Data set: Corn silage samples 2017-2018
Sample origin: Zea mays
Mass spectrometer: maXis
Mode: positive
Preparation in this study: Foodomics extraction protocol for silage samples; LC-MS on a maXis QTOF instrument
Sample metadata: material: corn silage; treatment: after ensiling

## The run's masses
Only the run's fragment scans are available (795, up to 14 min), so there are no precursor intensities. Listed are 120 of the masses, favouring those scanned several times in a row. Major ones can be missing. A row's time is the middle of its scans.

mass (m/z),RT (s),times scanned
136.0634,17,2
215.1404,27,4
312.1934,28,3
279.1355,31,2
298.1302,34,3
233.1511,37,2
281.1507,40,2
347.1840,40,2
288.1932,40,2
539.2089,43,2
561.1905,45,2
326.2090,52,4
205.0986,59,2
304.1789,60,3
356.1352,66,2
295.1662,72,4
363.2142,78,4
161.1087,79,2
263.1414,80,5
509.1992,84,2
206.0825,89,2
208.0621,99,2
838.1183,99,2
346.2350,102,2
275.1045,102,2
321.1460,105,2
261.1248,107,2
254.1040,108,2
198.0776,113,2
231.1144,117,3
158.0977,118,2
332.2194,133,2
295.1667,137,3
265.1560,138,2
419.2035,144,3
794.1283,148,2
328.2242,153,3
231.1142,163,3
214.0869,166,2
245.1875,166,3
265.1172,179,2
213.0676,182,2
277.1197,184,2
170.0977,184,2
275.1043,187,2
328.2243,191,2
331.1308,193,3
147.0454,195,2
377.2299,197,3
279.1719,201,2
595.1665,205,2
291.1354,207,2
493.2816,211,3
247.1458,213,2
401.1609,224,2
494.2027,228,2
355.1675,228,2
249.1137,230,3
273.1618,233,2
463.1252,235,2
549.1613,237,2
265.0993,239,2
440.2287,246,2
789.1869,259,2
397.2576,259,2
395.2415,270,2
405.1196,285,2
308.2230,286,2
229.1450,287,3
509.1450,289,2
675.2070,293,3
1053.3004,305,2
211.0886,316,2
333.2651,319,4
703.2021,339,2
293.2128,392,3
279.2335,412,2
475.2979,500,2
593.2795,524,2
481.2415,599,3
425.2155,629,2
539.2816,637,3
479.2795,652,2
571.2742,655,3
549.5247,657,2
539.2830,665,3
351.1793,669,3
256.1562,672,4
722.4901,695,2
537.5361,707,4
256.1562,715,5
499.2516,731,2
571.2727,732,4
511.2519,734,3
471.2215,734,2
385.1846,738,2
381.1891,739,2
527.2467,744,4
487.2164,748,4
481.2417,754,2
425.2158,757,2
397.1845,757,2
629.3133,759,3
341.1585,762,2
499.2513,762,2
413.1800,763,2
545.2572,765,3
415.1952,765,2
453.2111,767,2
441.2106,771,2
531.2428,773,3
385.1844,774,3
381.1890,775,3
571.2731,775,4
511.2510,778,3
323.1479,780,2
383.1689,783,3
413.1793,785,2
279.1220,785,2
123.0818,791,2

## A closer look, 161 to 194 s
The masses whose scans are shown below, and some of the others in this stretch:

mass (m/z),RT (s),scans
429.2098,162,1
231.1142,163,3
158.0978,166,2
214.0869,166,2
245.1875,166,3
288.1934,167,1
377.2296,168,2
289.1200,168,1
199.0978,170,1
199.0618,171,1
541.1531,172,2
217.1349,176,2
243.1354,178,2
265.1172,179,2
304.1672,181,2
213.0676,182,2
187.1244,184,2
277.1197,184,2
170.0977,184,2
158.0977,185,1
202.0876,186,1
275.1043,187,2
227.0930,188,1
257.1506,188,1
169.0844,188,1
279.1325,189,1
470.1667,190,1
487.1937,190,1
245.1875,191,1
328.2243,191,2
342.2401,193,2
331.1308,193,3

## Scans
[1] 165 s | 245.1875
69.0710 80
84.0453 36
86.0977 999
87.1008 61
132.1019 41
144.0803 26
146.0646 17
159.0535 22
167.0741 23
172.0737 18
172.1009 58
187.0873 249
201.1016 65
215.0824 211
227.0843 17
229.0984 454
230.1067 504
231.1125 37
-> Likely formula C12H24N2O3 ([M+H]+, ion C12H25N2O3+). Much of the strong signal is not assigned to this ion.

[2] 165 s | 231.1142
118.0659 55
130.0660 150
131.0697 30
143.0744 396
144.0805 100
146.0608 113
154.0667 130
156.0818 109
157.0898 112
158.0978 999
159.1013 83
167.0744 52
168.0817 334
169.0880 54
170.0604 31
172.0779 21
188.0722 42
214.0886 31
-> [M+H]+, C13H14N2O2, CC1NC(C(=O)O)Cc2c1[nH]c1ccccc21, Tetrahydroharman-3-carboxylic acid [level 2].
Peaks: 118.0659 C8H8N+ (loss of C5H7NO2); 130.0660 C9H8N+ indolylmethyl (quinolinium); 146.0608 C9H8NO+ (loss of C4H7NO); 154.0667 C11H8N+ (loss of C2H7NO2); 156.0818 C11H10N+ (loss of C2H5NO2); 158.0978 C11H12N+ (loss of C2H3NO2); 168.0817 C12H10N+ (loss of CH5NO2); 188.0722 C11H10NO2+ (loss of C2H5N); 214.0886 C13H12NO2+ (loss of NH3)

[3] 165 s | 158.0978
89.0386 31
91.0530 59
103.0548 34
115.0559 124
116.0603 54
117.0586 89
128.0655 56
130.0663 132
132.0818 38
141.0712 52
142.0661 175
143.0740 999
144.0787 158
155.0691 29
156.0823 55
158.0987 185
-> Ion formula C11H12N+; adduct and structure open. Possibly formed in the source.
Peaks: 115.0559 C9H7+ (loss of C2H5N); 130.0663 C9H8N+ (loss of C2H4); 141.0712 C11H9+ (loss of NH3); 142.0661 C10H8N+ (loss of CH4); 158.0987 precursor

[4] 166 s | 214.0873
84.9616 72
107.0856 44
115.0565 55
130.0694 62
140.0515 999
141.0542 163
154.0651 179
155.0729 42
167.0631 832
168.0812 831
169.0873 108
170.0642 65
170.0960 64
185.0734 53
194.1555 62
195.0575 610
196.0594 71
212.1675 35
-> Comes out with scan 2, and the two masses fit one molecule, C13H14N2O2, as [M+H]+ there and [M+H-NH3]+ here. That would make the ion C13H12NO2+.

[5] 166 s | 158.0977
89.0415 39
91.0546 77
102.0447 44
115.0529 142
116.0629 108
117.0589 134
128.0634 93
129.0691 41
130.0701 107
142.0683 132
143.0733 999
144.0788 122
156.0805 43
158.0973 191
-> Ion formula C11H12N+; adduct and structure open. Possibly formed in the source.
Peaks: 91.0546 C7H7+ (loss of C4H5N); 158.0973 precursor

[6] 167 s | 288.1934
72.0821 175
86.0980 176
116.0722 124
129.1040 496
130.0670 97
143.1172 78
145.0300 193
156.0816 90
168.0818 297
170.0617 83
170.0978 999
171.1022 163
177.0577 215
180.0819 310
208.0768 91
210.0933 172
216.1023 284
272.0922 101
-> Small ions: 116.0722 C5H10NO2+, 86.0980 C5H12N+, 72.0821 C4H10N+. No formula scored well. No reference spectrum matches.

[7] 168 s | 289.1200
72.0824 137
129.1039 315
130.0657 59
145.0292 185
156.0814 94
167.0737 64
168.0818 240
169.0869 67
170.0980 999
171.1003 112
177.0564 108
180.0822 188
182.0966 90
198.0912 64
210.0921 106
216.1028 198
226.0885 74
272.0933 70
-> Likely formula C15H16N2O4 ([M+H]+, ion C15H17N2O4+).
Peaks: 72.0824 C4H10N+; 130.0657 C9H8N+ (loss of C6H9NO4); 145.0292 C9H5O2+ (loss of C6H12N2O2); 156.0814 C11H10N+ (loss of C4H7NO4); 168.0818 C12H10N+ (loss of C3H7NO4); 170.0980 C12H12N+ (loss of C3H5NO4); 177.0564 C10H9O3+ (loss of C5H8N2O); 180.0822 C13H10N+ (loss of C2H7NO4); 182.0966 C13H12N+ (loss of C2H5NO4); 210.0921 C14H12NO+ (loss of CH5NO3); 216.1028 C13H14NO2+ (loss of C2H3NO2); 226.0885 C14H12NO2+ (loss of CH5NO2); 272.0933 C15H14NO4+ (loss of NH3)
Candidates for C15H16N2O4 [M+H]+, with the chance of each: O=C(O)CCC1NC(C(=O)O)Cc2c1[nH]c1ccccc21: 49%; O=C(O)CCC1(C(=O)O)NCCc2c1[nH]c1ccccc21: 9%; other: 42%

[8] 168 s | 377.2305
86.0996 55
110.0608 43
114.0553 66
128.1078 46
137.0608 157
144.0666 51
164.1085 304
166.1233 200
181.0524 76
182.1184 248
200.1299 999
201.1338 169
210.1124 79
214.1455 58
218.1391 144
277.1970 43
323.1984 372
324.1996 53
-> Likely formula C17H32N2O7 ([M+H]+, ion C17H33N2O7+).
Peaks: 110.0608 C6H8NO+; 114.0553 C5H8NO2+; 128.1078 C7H14NO+; 137.0608 C8H9O2+; 144.0666 C6H10NO3+; 164.1085 C10H14NO+; 166.1233 C10H16NO+; 181.0524 C9H9O4+; 182.1184 C10H16NO2+ (loss of C7H17NO5); 200.1299 C10H18NO3+ (loss of C7H15NO4); 214.1455 C11H20NO3+ (loss of C6H13NO4); 218.1391 C10H20NO4+ (loss of C7H13NO3); 323.1984 C17H27N2O4+ (loss of 3 H2O)

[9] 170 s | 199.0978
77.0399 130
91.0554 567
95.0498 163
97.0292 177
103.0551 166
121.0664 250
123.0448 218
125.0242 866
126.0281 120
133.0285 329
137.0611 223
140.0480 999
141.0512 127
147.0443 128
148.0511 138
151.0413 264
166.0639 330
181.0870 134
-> Likely formula C10H14O4 ([M+H]+, ion C10H15O4+).
Peaks: 77.0399 C6H5+ (loss of C4H10O4); 91.0554 C7H7+ (loss of C3H8O4); 95.0498 C6H7O+ (loss of C4H8O3); 97.0292 C5H5O2+ (loss of C5H10O2); 103.0551 C8H7+; 121.0664 C8H9O+ (loss of C2H6O3); 123.0448 C7H7O2+ (loss of C3H8O2); 125.0242 C6H5O3+ (loss of C4H10O); 133.0285 C8H5O2+; 137.0611 C8H9O2+ (loss of C2H6O2); 147.0443 C9H7O2+; 151.0413 C8H7O3+; 181.0870 C10H13O3+ (loss of H2O)
Candidates for C10H14O4 [M+H]+, with the chance of each: 1-(4-hydroxy-3,5-dimethoxyphenyl)ethanol, COc1cc(C(C)O)cc(OC)c1O: 10%; 2-(2'-hydroxypropyl)-4-methoxyl-1,3-benzenediol, COc1ccc(O)c(CC(C)O)c1O: 4%; other: 86%

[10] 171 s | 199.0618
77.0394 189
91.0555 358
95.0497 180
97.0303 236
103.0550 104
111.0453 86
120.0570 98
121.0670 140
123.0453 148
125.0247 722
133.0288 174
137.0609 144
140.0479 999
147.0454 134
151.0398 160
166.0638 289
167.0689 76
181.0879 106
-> [M+H]+ of C9H10O5; probably Syringic acid, COc1cc(C(=O)O)cc(OC)c1O or a near isomer.
Peaks: 77.0394 C6H5+ (loss of C3H6O5); 91.0555 C7H7+ (loss of C2H4O5); 95.0497 C6H7O+ (loss of C3H4O4); 97.0303 C5H5O2+ (loss of C4H6O3); 103.0550 C8H7+ (loss of CH4O5); 111.0453 C6H7O2+ (loss of C3H4O3); 121.0670 C8H9O+ (loss of CH2O4); 123.0453 C7H7O2+ (loss of C2H4O3); 125.0247 C6H5O3+ (loss of C3H6O2); 133.0288 C8H5O2+; 137.0609 C8H9O2+ (loss of CH2O3); 151.0398 C8H7O3+ (loss of CH4O2)
Candidates for C9H10O5 [M+H]+, with the chance of each: Syringic acid, COc1cc(C(=O)O)cc(OC)c1O: 48%; 3-Hydroxy-4,5-dimethoxybenzoic acid, COc1cc(C(=O)O)cc(O)c1OC: 22%; other: 30%

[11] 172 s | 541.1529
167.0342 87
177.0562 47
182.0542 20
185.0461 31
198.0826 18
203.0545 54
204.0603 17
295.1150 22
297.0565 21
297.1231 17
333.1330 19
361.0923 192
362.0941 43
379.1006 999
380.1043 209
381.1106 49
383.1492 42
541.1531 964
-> Likely formula C22H30O14 ([M+Na]+, ion C22H30NaO14+).
Peaks: 177.0562 C10H9O3+; 203.0545 C6H12NaO6+; 361.0923 C16H18NaO8+ (loss of C6H12O6); 379.1006 C16H20NaO9+ (loss of C6H10O5); 383.1492 C20H24NaO6+ (loss of C2H6O8); 541.1531 precursor
Candidates for C22H30O14 [M+Na]+, with the chance of each: Arillatose B, COc1cc(C=CC(=O)OCC2OC(OC3(CO)OC(CO)C(O)C3O)C(O)C(O)C2O)ccc1O: 17%; COc1cc(C=CC(=O)OCC2OC(CO)(OC3OC(CO)C(O)C(O)C3O)C(O)C2O)ccc1O: 6%; Sibiricose A5, COc1cc(C=CC(=O)OC2C(O)C(CO)OC2(CO)OC2OC(CO)C(O)C(O)C2O)ccc1O: 5%; other: 72%

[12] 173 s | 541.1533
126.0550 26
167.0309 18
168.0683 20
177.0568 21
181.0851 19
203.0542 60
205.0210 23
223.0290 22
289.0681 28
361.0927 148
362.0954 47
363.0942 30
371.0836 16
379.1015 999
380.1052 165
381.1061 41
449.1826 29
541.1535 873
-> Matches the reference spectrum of Sibiricose A5. Formula C22H30O14, ion [M+Na]+, structure COc1cc(C=CC(=O)OC2C(O)C(CO)OC2(CO)OC2OC(CO)C(O)C(O)C2O)ccc1O. Regioisomers cannot be ruled out by MS2.
Peaks: 177.0568 C10H9O3+; 203.0542 C6H12NaO6+; 361.0927 C16H18NaO8+ (loss of C6H12O6); 379.1015 C16H20NaO9+ (loss of C6H10O5); 541.1535 precursor

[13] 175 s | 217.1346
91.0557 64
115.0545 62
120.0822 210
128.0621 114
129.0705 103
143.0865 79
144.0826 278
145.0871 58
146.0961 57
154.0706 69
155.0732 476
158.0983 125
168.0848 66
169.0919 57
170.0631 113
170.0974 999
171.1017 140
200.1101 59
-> Likely formula C13H16N2O ([M+H]+, ion C13H17N2O+).
Peaks: 91.0557 C7H7+ (loss of C6H10N2O); 115.0545 C9H7+ (loss of C4H10N2O); 120.0822 C8H10N+ (loss of C5H7NO); 129.0705 C10H9+ (loss of C3H8N2O); 143.0865 C11H11+ (loss of C2H6N2O); 144.0826 C10H10N+ (loss of C3H7NO); 158.0983 C11H12N+ (loss of C2H5NO); 170.0974 C12H12N+ (loss of CH5NO); 200.1101 C13H14NO+ (loss of NH3)

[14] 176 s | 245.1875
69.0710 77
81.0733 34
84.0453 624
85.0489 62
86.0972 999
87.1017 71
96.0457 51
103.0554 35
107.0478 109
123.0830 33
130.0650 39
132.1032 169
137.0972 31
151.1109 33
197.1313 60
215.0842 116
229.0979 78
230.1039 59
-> Likely formula C12H24N2O3 ([M+H]+, ion C12H25N2O3+). Likely class: Carboxylic acids and derivatives.
Peaks: 69.0710 C5H9+ (loss of C7H16N2O3); 84.0453 C4H6NO+ (loss of C8H19NO2); 86.0972 C5H12N+ (loss of C7H13NO3); 96.0457 C5H6NO+; 132.1032 C6H14NO2+ (loss of C6H11NO); 197.1313 C10H17N2O2+
Candidates for C12H24N2O3 [M+H]+, with the chance of each: Leucylleucine, CC(C)CC(N)C(=O)NC(CC(C)C)C(=O)O: 48%; Isoleucylisoleucine, CCC(C)C(N)C(=O)NC(C(=O)O)C(C)CC: 4%; H-Leu-Ile-OH, CCC(C)C(NC(=O)C(N)CC(C)C)C(=O)O: 3%; other: 45%

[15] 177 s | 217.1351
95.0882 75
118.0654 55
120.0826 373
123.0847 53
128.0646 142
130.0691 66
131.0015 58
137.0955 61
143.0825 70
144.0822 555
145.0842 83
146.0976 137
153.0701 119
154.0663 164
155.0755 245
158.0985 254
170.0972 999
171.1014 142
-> Likely formula C13H16N2O ([M+H]+, ion C13H17N2O+).
Peaks: 118.0654 C8H8N+ (loss of C5H9NO); 120.0826 C8H10N+ (loss of C5H7NO); 144.0822 C10H10N+ (loss of C3H7NO); 146.0976 C10H12N+ (loss of C3H5NO); 153.0701 C12H9+; 154.0663 C11H8N+; 158.0985 C11H12N+ (loss of C2H5NO); 170.0972 C12H12N+ (loss of CH5NO)

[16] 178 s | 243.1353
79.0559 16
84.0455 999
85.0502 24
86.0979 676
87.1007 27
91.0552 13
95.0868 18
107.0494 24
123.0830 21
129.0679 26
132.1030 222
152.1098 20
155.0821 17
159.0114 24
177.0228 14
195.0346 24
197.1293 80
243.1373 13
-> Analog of Pro-ile (CCC(C)C(NC(=O)C1CCCN1)C(=O)O); mass difference +13.9793, +O -H2. Formula C11H18N2O4, [M+H]+. Suggests CH2 oxidized to a carbonyl. The link is tentative.
Peaks: 84.0455 C4H6NO+ (loss of C7H13NO3); 86.0979 C5H12N+ (loss of C6H7NO4); 91.0552 C7H7+ (loss of C4H12N2O4); 107.0494 C7H7O+ (loss of C4H12N2O3); 132.1030 C6H14NO2+ (loss of C5H5NO2); 197.1293 C10H17N2O2+ (loss of CH2O2); 243.1373 precursor

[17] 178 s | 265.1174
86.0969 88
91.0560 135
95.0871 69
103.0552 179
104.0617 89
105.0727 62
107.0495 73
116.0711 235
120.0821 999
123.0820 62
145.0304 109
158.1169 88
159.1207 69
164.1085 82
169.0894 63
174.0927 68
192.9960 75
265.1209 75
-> Appears at about the same time as scan 16, and together they fit one molecule, C11H18N2O4, as [M+H]+ there and [M+Na]+ here. So this ion is probably C11H18N2NaO4+.
Peaks: 86.0969 C5H12N+ (loss of C6H6NNaO4); 91.0560 C7H7+ (loss of C4H11N2NaO4); 95.0871 C7H11+ (loss of C4H7N2NaO4); 103.0552 C8H7+; 107.0495 C7H7O+ (loss of C4H11N2NaO3); 116.0711 C5H10NO2+ (loss of C6H8NNaO2); 120.0821 C8H10N+ (loss of C3H8NNaO4); 123.0820 C8H11O+ (loss of C3H7N2NaO3); 145.0304 C9H5O2+; 164.1085 C10H14NO+ (loss of CH4NNaO3); 174.0927 C11H12NO+; 265.1209 precursor

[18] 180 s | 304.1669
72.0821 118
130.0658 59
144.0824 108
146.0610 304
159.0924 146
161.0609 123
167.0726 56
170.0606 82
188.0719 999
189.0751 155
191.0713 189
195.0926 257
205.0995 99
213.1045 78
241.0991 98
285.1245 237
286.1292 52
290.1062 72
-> [M+H]+ of C16H21N3O3; a weak lead is Val-trp, CC(C)C(N)C(=O)NC(Cc1c[nH]c2ccccc12)C(=O)O or something close to it.
Peaks: 72.0821 C4H10N+; 130.0658 C9H8N+ (loss of C7H14N2O3); 144.0824 C10H10N+ (loss of C6H12N2O3); 146.0610 C9H8NO+ (loss of C7H14N2O2); 159.0924 C10H11N2+ (loss of C6H11NO3); 161.0609 C10H9O2+ (loss of C6H13N3O); 167.0726 C9H11O3+ (loss of C7H11N3); 170.0606 C11H8NO+ (loss of C5H14N2O2); 188.0719 C11H10NO2+ (loss of C5H12N2O); 191.0713 C11H11O3+ (loss of C5H11N3); 195.0926 C13H11N2+; 205.0995 C11H13N2O2+ (loss of C5H9NO); 213.1045 C13H13N2O+ (loss of C3H9NO2); 241.0991 C14H13N2O2+

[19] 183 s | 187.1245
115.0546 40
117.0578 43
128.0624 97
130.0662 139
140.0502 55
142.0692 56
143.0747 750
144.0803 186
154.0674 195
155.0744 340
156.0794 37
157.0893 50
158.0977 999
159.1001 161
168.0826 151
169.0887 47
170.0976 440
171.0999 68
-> [M+H]+ of C12H14N2; best candidate, uncertain: Tetrahydroharman, CC1NCCc2c1[nH]c1ccccc21.
Peaks: 115.0546 C9H7+ (loss of C3H8N2); 130.0662 C9H8N+ (loss of C3H7N); 158.0977 C11H12N+ (loss of CH3N); 170.0976 C12H12N+ (loss of NH3)
Candidates for C12H14N2 [M+H]+, with the chance of each: Tetrahydroharman, CC1NCCc2c1[nH]c1ccccc21: 63%; 1-methyl-2,3,4,5-tetrahydro-1H-pyrido[4,3-b]indole, CC1NCCc2[nH]c3ccccc3c21: 6%; other: 31%

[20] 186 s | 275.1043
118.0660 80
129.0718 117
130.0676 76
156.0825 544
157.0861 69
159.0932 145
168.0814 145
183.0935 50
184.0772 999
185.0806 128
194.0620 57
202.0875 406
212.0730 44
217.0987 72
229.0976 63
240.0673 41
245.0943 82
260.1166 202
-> Candidate ion formulas, none certain: C14H15N2O4+ 0.84. Top candidate: [M+H]+ of C14H14N2O4. Under C14H15N2O4+: fragment formulas: 245.0943 C13H13N2O3+, 240.0673 C14H10NO3+, 229.0976 C13H13N2O2+, 217.0987 C12H13N2O2+, 212.0730 C13H10NO2+, 202.0875 C12H12NO2+, 194.0620 C13H8NO+, 184.0772 C12H10NO+, 183.0935 C12H11N2+, 168.0814 C12H10N+, 159.0932 C10H11N2+, 156.0825 C11H10N+, 130.0676 C9H8N+, 129.0718 C10H9+, 118.0660 C8H8N+. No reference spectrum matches.

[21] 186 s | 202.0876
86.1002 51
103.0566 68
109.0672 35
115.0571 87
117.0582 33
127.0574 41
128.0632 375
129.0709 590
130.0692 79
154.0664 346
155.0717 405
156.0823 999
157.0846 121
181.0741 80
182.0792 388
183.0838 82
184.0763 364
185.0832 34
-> Precursor loses H2O to 184.0763, CH2O2 to 156.0823. Small ions: 156.0823 C11H10N+, 129.0709 C10H9+. No formula scored well. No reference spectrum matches.

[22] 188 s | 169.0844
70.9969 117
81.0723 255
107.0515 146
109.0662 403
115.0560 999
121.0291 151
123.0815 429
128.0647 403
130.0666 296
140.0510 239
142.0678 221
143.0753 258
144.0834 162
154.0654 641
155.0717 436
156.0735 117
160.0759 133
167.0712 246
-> No formula scored well. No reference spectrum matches.

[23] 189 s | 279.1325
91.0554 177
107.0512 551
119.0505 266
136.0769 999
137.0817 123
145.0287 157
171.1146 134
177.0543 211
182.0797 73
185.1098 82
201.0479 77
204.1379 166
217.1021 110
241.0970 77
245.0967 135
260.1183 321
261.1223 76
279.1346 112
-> Likely formula C12H20N2O4 ([M+Na]+, ion C12H20N2NaO4+). This ion alone may not settle the call.
Peaks: 91.0554 C7H7+ (loss of C5H13N2NaO4); 107.0512 C7H7O+ (loss of C5H13N2NaO3); 119.0505 C8H7O+; 136.0769 C8H10NO+ (loss of C4H10NNaO3); 145.0287 C9H5O2+; 177.0543 C8H10NaO3+ (loss of C4H10N2O); 182.0797 C7H13NNaO3+ (loss of C5H7NO); 185.1098 C12H13N2+; 204.1379 C11H19NNaO+ (loss of CHNO3); 279.1346 precursor

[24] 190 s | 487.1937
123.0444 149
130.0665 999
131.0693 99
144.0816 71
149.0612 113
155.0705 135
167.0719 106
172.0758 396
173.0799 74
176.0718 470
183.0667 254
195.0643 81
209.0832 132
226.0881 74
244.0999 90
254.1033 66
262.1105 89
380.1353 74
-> Likely formula C21H27NO11 ([M+NH4]+, ion C21H31N2O11+).
Peaks: 123.0444 C7H7O2+; 130.0665 C9H8N+; 144.0816 C10H10N+; 149.0612 C9H9O2+; 155.0705 C8H11O3+; 167.0719 C9H11O3+; 172.0758 C11H10NO+; 176.0718 C10H10NO2+; 183.0667 C9H11O4+; 195.0643 C5H11N2O6+; 209.0832 C11H13O4+; 226.0881 C14H12NO2+; 244.0999 C14H14NO3+; 254.1033 C12H16NO5+; 262.1105 C14H16NO4+
Candidates for C21H27NO11 [M+NH4]+, with the chance of each: O=C(O)Cc1cn(C2OCC(O)C(O)C2OC2OC(CO)C(O)C(O)C2O)c2ccccc12: 17%; other: 83%

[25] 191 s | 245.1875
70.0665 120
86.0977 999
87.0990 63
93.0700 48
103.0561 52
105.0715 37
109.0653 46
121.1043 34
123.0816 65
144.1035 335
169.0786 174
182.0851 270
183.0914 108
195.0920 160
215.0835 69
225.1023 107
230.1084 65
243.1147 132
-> Likely formula C12H24N2O3 ([M+H]+, ion C12H25N2O3+).
Peaks: 70.0665 C4H8N+ (loss of C8H17NO3); 86.0977 C5H12N+ (loss of C7H13NO3); 93.0700 C7H9+; 103.0561 C8H7+; 109.0653 C7H9O+; 123.0816 C8H11O+; 144.1035 C7H14NO2+ (loss of C5H11NO)
Candidates for C12H24N2O3 [M+H]+, with the chance of each: Leucylleucine, CC(C)CC(N)C(=O)NC(CC(C)C)C(=O)O: 7%; H-Leu-Ile-OH, CCC(C)C(NC(=O)C(N)CC(C)C)C(=O)O: 3%; other: 90%

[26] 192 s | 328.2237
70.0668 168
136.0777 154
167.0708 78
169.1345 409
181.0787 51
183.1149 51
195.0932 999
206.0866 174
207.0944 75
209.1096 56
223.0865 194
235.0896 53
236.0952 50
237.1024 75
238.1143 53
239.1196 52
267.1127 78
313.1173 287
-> Likely formula C16H29N3O4 ([M+H]+, ion C16H30N3O4+). Much of the strong signal is not assigned to this ion.

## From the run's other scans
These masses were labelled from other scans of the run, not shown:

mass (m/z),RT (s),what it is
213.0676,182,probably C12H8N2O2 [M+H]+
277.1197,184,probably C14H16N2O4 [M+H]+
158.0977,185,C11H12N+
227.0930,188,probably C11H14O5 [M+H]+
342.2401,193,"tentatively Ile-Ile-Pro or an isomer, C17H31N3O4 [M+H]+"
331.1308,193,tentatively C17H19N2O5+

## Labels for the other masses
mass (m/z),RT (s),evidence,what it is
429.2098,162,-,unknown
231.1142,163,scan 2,"putatively Tetrahydroharman-3-carboxylic acid, C13H14N2O2 [M+H]+"
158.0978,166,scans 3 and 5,C11H12N+
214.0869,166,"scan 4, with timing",probably [M+H-NH3]+ of the molecule that gives 231.1142 (putatively Tetrahydroharman-3-carboxylic acid)
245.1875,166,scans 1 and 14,probably C12H24N2O3 [M+H]+ (the spectrum may be mixed)
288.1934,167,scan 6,unknown
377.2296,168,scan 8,probably C17H32N2O7 [M+H]+
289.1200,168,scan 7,probably C15H16N2O4 [M+H]+
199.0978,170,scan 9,probably C10H14O4 [M+H]+
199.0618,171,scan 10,"likely Syringic acid or an isomer, C9H10O5 [M+H]+"
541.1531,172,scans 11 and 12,"putatively Sibiricose A5 or an isomer, C22H30O14 [M+Na]+"
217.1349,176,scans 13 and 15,probably C13H16N2O [M+H]+
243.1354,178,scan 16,probably C11H18N2O4 [M+H]+
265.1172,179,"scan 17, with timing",probably [M+Na]+ of the molecule that gives 243.1354 (C11H18N2O4)
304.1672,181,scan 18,"tentatively Val-trp or an isomer, C16H21N3O3 [M+H]+"
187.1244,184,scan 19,"tentatively Tetrahydroharman, C12H14N2 [M+H]+"
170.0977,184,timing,probably [M+H-NH3]+ of the molecule that gives 187.1244 (tentatively Tetrahydroharman)
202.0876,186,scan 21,unknown
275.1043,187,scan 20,unknown
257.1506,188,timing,probably [M+H]+ of the molecule that gives 279.1325 (C12H20N2O4)
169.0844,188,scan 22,unknown
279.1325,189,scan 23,probably C12H20N2O4 [M+Na]+
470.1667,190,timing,probably [M+H]+ of the molecule that gives 487.1937 (C21H27NO11)
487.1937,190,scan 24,probably C21H27NO11 [M+NH4]+
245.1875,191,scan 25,probably C12H24N2O3 [M+H]+
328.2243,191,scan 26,probably C16H29N3O4 [M+H]+ (the spectrum may be mixed)

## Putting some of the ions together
- At 163 s, 2 masses probably come from one molecule, putatively Tetrahydroharman-3-carboxylic acid (C13H14N2O2): 231.1142 [M+H]+ and 214.0869 [M+H-NH3]+.
- At 178 s, 2 masses probably come from one molecule, C11H18N2O4: 243.1354 [M+H]+ and 265.1172 [M+Na]+.
- At 184 s, 2 masses probably come from one molecule, tentatively Tetrahydroharman (C12H14N2): 187.1244 [M+H]+ and 170.0977 [M+H-NH3]+.
- At 189 s, 2 masses probably come from one molecule, C12H20N2O4: 279.1325 [M+Na]+ and 257.1506 [M+H]+.
- At 190 s, 2 masses probably come from one molecule, C21H27NO11: 487.1937 [M+NH4]+ and 470.1667 [M+H]+.